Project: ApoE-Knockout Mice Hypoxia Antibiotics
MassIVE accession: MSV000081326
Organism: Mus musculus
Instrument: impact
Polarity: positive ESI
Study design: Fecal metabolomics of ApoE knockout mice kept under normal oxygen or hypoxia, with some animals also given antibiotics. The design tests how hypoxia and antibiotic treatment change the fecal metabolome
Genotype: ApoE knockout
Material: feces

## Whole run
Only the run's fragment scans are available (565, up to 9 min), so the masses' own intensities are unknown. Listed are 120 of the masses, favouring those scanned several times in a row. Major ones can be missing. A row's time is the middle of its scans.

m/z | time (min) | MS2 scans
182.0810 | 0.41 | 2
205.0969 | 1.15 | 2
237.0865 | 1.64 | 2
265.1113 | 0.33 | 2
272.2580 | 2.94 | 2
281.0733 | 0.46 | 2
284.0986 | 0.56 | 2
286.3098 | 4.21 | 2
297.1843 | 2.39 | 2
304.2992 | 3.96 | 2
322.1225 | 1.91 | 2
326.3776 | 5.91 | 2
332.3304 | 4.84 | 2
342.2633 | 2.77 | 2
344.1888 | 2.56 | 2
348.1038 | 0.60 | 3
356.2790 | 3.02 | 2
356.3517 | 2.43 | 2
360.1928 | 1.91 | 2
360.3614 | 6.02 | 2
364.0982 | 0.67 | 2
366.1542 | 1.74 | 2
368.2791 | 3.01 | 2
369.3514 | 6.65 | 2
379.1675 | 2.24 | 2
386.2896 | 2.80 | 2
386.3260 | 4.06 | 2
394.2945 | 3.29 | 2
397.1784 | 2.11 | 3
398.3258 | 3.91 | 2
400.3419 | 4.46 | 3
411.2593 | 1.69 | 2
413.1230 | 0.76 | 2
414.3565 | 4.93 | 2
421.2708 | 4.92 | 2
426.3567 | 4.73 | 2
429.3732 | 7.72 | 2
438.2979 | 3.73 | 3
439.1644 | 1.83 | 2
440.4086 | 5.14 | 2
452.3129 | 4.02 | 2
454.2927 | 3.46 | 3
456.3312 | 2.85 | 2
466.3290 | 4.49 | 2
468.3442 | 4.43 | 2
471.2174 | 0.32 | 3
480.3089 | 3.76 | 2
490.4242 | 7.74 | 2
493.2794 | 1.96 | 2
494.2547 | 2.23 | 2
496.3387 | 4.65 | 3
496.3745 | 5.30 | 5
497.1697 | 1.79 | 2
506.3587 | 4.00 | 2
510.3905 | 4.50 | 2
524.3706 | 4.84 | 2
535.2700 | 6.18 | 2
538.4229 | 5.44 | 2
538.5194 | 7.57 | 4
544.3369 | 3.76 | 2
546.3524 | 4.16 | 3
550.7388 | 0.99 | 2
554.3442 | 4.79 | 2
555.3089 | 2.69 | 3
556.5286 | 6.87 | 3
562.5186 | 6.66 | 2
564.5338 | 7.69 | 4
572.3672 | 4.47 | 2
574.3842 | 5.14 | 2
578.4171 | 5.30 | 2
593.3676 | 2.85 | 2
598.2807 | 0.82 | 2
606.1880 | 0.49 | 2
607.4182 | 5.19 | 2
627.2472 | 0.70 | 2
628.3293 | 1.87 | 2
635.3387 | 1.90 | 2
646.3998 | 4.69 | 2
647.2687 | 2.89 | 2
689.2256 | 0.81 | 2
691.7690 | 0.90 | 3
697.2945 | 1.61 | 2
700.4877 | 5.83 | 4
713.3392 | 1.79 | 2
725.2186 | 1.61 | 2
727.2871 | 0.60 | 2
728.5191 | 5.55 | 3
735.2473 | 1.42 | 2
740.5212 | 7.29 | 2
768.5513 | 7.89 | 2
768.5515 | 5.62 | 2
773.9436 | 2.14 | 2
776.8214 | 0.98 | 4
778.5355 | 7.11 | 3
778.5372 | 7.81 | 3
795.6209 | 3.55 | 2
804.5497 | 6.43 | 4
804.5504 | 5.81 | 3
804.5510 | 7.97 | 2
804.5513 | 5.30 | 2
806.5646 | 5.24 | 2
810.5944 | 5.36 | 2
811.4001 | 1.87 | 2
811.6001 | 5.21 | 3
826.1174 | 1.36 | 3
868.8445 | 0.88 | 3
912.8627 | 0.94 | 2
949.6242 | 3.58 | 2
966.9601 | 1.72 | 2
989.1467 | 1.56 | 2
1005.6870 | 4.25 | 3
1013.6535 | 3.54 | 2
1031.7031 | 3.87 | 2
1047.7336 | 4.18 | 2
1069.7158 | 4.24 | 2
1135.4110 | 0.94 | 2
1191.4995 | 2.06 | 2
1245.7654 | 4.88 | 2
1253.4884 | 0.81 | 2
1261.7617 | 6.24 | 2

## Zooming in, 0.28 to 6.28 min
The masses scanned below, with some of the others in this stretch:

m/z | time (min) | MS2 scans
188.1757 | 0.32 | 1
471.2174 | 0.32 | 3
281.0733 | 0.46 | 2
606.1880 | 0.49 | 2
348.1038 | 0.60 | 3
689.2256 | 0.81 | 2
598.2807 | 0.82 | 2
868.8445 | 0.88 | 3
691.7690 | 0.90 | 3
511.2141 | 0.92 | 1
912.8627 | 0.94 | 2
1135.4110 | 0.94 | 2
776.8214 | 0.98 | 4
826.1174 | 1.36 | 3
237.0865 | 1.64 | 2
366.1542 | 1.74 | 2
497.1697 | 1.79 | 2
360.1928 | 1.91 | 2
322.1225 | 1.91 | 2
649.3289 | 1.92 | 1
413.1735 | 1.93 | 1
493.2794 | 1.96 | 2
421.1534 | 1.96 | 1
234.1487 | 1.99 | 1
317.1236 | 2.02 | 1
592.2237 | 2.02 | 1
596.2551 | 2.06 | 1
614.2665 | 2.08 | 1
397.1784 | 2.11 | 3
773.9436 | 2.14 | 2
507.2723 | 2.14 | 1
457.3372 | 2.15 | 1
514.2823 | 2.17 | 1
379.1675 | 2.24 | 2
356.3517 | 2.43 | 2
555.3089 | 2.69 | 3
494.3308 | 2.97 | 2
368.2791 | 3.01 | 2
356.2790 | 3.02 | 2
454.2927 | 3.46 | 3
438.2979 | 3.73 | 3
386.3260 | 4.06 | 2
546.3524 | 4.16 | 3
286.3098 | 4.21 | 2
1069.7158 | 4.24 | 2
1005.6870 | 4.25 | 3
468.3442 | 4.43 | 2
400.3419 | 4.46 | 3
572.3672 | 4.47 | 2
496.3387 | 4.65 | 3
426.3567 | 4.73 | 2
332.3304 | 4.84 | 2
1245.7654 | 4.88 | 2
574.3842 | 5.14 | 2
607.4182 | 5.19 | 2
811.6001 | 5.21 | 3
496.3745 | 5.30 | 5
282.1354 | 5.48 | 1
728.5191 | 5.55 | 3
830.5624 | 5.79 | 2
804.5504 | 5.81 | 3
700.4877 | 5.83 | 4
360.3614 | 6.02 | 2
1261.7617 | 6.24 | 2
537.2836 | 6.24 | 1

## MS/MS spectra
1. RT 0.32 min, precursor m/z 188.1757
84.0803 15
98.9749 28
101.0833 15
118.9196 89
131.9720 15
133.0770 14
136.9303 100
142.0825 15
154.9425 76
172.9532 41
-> By mass alone: 84.0803 C5H10N+.

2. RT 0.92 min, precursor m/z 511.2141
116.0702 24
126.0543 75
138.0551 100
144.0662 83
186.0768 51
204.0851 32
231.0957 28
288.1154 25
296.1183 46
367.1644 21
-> By mass alone: 138.0551 C7H8NO2+, 116.0702 C5H10NO2+.

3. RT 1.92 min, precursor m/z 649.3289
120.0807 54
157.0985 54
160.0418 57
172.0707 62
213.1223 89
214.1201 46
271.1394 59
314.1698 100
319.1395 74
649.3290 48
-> By mass alone: 172.0707 C6H10N3O3+, 120.0807 C8H10N+.

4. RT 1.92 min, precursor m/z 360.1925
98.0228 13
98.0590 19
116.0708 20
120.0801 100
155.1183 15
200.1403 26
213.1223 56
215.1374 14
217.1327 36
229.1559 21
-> Tentative composition C19H26N3O4+. This scan alone may not settle the call.
Chance of each structure for C19H25N3O4 [M+H]+: Phe-Pro-Pro, NC(Cc1ccccc1)C(=O)N1CCCC1C(=O)N1CCCC1C(=O)O: 0.12 | none of these: 0.88
Assigned peaks: 229.1559: C14H19N3+• | 217.1327: C13H17N2O+ (loss of C6H9NO3) | 213.1223: C10H17N2O3+ (loss of C9H9NO) | 155.1183: C8H15N2O+ | 120.0801: C8H10N+ | 116.0708: C5H10NO2+ | 98.0590: C5H8NO+ | 98.0228: C4H4NO2+

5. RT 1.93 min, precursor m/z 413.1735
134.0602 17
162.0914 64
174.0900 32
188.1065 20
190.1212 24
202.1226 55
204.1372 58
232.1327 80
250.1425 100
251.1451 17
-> Tentative composition C19H29N2O6S+. This scan alone may not settle the call.
Assigned peaks: 250.1425: C14H20NO3+ (loss of C5H9NO3S) | 232.1327: C14H18NO2+ (loss of C5H11NO4S) | 204.1372: C13H18NO+ | 202.1226: C13H16NO+ | 188.1065: C12H14NO+ | 162.0914: C10H12NO+ | 134.0602: C8H8NO+

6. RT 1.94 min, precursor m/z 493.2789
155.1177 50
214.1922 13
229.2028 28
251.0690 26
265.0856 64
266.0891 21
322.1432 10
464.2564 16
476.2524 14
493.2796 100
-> Ion C28H37N4O4+, likely [M+H]+ of C28H36N4O4; structure open.
Chance of each structure for C28H36N4O4 [M+H]+: O=C1C2c3cc(ccc3OC2c2ccc(O)cc2)C2CC(O)=NCCCN1CCCCNCCCN2: 0.27 | O=C1CC2NCCCNCCCCN(CCCN1)C(=O)C=Cc1ccc(O)c(c1)Oc1ccc2cc1: 0.15 | O=C1CC2NCCCNCCCCN(CCCN1)C(=O)C1c3c(cccc32)OC1c1ccc(O)cc1: 0.14 | none of these: 0.44
Assigned peaks: 493.2796: precursor | 476.2524: C28H34N3O4+ (loss of NH3) | 322.1432: C20H20NO3+ (loss of C8H17N3O) | 265.0856: C17H13O3+ | 251.0690: C16H11O3+ | 229.2028: C11H25N4O+ | 155.1177: C8H15N2O+

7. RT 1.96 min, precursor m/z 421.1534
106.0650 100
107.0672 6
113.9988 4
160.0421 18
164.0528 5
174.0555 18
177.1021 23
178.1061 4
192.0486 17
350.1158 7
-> Tentatively CC(N)C(=O)NC(C(=O)NC1C(=O)N2C1SC(C)(C)C2C(=O)O)c1ccccc1 or a related isomer (C19H24N4O5S, [M+H]+). Likely class: Peptidomimetics.
Assigned peaks: 350.1158: C16H20N3O4S+ (loss of C3H5NO) | 177.1021: C10H13N2O+ | 174.0555: C10H8NO2+ | 164.0528: C9H10NS+ | 160.0421: C6H10NO2S+ | 106.0650: C7H8N+

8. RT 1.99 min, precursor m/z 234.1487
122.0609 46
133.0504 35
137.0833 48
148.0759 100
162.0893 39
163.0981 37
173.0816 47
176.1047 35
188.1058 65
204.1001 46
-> Composition C14H20NO2+; not identified further. This scan alone may not settle the call.

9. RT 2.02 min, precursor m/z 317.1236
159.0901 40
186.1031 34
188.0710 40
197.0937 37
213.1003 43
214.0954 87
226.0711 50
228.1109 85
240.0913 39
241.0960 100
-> Composition C15H17N4O4+; not identified further. This scan alone may not settle the call.

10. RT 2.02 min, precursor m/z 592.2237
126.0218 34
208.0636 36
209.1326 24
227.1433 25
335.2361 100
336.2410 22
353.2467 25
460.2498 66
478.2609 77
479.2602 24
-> Tentative composition C26H42NO10S2+. This scan alone may not settle the call.
Assigned peaks: 460.2498: C23H40O7S+• | 353.2467: C24H33O2+ | 335.2361: C24H31O+ | 227.1433: C16H19O+ | 209.1326: C16H17+ | 208.0636: C7H14NO4S+ | 126.0218: C2H8NO3S+

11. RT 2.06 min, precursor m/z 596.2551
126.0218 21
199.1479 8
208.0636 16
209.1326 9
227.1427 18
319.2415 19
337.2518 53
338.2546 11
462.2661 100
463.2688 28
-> Composition C26H46NO10S2+; not identified further.

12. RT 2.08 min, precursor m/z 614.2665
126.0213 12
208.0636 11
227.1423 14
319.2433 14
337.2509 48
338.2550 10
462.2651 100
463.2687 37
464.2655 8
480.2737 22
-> Tentative composition C26H48NO11S2+. Another ion of the same compound would help confirm this.
Assigned peaks: 337.2509: C24H33O+ | 319.2433: C21H35S+ | 227.1423: C16H19O+ | 208.0636: C7H14NO4S+ | 126.0213: C2H8NO3S+

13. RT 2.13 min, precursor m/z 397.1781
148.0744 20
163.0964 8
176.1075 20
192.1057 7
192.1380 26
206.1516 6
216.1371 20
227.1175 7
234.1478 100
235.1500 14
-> Tentative composition C19H29N2O5S+.
Assigned peaks: 234.1478: C14H20NO2+ (loss of C5H9NO3S) | 227.1175: C14H15N2O+ | 216.1371: C14H18NO+ (loss of C5H11NO4S) | 192.1380: C12H18NO+ | 192.1057: C8H18NO2S+ | 176.1075: C11H14NO+ | 163.0964: C7H15O4+ | 148.0744: C9H10NO+

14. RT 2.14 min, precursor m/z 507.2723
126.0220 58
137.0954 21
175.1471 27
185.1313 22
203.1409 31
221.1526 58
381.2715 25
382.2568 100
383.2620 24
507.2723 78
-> Tentative composition C23H43N2O8S+.
Assigned peaks: 507.2723: precursor | 382.2568: C21H36NO5+ (loss of C2H7NO3S) | 221.1526: C14H21O2+ | 185.1313: C14H17+ | 175.1471: C13H19+ | 137.0954: C9H13O+ | 126.0220: C2H8NO3S+

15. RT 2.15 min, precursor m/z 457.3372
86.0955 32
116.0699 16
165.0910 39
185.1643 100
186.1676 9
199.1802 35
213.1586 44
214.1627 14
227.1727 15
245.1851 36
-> Ion C23H45N4O5+, likely [M+H]+ of C23H44N4O5; structure open.
Assigned peaks: 245.1851: C12H25N2O3+ | 213.1586: C11H21N2O2+ | 199.1802: C11H23N2O+ | 185.1643: C10H21N2O+ | 165.0910: C10H13O2+ | 116.0699: C5H10NO2+ | 86.0955: C5H12N+

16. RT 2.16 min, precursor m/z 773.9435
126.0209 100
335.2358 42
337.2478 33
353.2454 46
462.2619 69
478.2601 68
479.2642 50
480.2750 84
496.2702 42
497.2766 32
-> Unassigned.

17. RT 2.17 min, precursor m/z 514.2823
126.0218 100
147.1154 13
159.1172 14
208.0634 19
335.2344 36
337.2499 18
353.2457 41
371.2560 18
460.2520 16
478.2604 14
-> Ion C26H44NO7S+, likely [M+H]+ of C26H43NO7S; structure open. Likely class: Steroids and steroid derivatives.
Chance of each structure for C26H43NO7S [M+H]+: 7-oxo-taurodeoxycholate, CC(CCC(=O)NCCS(=O)(=O)O)C1CCC2C3C(=O)CC4CC(O)CCC4(C)C3CC(O)C12C: 0.11 | CC(CCC(=O)NCCS(=O)(=O)O)C1CCC2C3C(=O)C(O)C4CC(O)CCC4(C)C3CCC12C (in silico): 0.06 | none of these: 0.83
Assigned peaks: 478.2604: C26H40NO5S+ (loss of 2 H2O) | 460.2520: C26H38NO4S+ (loss of 3 H2O) | 371.2560: C24H35O3+ | 353.2457: C24H33O2+ | 208.0634: C7H14NO4S+ | 159.1172: C12H15+ | 126.0218: C2H8NO3S+

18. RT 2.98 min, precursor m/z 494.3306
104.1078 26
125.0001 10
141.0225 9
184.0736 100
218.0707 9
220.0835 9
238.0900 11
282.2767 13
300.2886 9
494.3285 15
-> Unknown.

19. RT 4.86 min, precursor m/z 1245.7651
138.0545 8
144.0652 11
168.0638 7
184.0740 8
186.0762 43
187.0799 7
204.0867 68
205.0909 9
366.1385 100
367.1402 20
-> Composition C60H113N2O24+; not identified further. This scan alone may not settle the call.
Assigned peaks: 366.1385: C14H24NO10+ | 204.0867: C8H14NO5+ | 186.0762: C8H12NO4+ | 144.0652: C6H10NO3+ | 138.0545: C7H8NO2+

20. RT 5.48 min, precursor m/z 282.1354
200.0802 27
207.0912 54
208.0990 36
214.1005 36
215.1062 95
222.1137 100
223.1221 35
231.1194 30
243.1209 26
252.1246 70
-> Neutral losses: CH2O to 252.1246, C2H4O2 to 222.1137.

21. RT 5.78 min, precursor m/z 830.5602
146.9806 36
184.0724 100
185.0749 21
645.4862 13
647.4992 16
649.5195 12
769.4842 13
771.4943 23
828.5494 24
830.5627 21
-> Tentative composition C46H80NNaO8P+. The selected precursor is its M+2 isotope peak.

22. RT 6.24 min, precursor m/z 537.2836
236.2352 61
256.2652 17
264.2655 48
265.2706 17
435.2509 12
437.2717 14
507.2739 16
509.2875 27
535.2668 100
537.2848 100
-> Neutral losses: CO to 509.2875, CH2O to 507.2739.

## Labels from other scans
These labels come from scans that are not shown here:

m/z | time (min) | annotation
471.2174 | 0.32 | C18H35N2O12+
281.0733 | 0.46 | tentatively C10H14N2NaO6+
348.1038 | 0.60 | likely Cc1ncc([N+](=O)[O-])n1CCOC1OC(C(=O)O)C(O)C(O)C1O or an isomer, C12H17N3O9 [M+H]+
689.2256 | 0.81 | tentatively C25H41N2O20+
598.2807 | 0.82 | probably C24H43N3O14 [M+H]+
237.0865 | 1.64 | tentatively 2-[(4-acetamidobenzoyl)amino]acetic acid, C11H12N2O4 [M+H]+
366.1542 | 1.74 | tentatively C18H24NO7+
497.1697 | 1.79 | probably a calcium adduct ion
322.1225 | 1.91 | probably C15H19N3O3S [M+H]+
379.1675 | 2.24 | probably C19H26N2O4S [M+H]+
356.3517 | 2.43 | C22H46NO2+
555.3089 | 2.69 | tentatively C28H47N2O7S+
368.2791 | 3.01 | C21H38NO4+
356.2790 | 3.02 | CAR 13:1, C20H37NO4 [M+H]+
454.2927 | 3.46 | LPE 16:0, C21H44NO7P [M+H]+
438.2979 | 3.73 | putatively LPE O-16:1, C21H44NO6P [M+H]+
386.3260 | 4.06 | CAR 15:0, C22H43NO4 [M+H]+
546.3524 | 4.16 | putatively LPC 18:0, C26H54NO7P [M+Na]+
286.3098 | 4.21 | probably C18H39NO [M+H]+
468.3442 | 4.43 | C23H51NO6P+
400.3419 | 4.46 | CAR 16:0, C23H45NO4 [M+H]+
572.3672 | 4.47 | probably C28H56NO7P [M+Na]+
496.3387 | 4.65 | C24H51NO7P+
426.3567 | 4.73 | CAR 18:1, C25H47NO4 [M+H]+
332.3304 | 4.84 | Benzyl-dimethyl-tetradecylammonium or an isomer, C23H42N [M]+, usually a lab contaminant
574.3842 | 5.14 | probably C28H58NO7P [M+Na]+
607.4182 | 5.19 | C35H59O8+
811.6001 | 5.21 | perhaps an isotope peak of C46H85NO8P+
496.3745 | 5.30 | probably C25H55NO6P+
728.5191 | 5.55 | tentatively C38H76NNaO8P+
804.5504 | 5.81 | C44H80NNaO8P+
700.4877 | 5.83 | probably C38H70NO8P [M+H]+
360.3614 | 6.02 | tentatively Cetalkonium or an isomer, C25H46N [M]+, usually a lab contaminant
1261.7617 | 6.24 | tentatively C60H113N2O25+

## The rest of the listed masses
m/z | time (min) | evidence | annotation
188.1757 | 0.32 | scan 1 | unknown
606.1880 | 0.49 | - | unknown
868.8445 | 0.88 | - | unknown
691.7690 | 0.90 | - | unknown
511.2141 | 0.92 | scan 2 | unknown
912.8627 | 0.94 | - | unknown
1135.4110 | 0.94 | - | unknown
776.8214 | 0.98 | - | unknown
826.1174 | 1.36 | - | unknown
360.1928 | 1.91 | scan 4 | tentatively C19H26N3O4+
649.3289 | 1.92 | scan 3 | unknown
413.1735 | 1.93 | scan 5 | tentatively C19H29N2O6S+
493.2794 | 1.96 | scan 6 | probably C28H36N4O4 [M+H]+
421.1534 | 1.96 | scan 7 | tentatively CC(N)C(=O)NC(C(=O)NC1C(=O)N2C1SC(C)(C)C2C(=O)O)c1ccccc1 or an isomer, C19H24N4O5S [M+H]+
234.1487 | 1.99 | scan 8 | probably C14H20NO2+
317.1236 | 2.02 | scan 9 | probably C15H17N4O4+
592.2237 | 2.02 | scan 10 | tentatively C26H42NO10S2+
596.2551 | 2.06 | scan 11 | probably C26H46NO10S2+
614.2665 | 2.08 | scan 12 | tentatively C26H48NO11S2+
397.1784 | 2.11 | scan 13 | tentatively C19H29N2O5S+
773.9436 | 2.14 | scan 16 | unknown
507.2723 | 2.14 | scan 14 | tentatively C23H43N2O8S+
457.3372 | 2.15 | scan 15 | probably C23H44N4O5 [M+H]+
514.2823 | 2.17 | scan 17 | probably C26H43NO7S [M+H]+
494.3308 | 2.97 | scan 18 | unknown
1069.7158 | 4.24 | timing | probably [2M+Na]+ of the molecule that gives 546.3524 (putatively LPC 18:0)
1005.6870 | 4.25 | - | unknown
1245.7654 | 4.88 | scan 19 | probably C60H113N2O24+
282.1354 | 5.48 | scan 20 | unknown
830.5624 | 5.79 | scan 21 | perhaps an isotope peak of C46H80NNaO8P+
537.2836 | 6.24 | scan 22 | unknown

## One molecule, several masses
- At 4.16 min, 2 masses probably come from one molecule, putatively LPC 18:0 (C26H54NO7P): 546.3524 [M+Na]+ and 1069.7158 [2M+Na]+.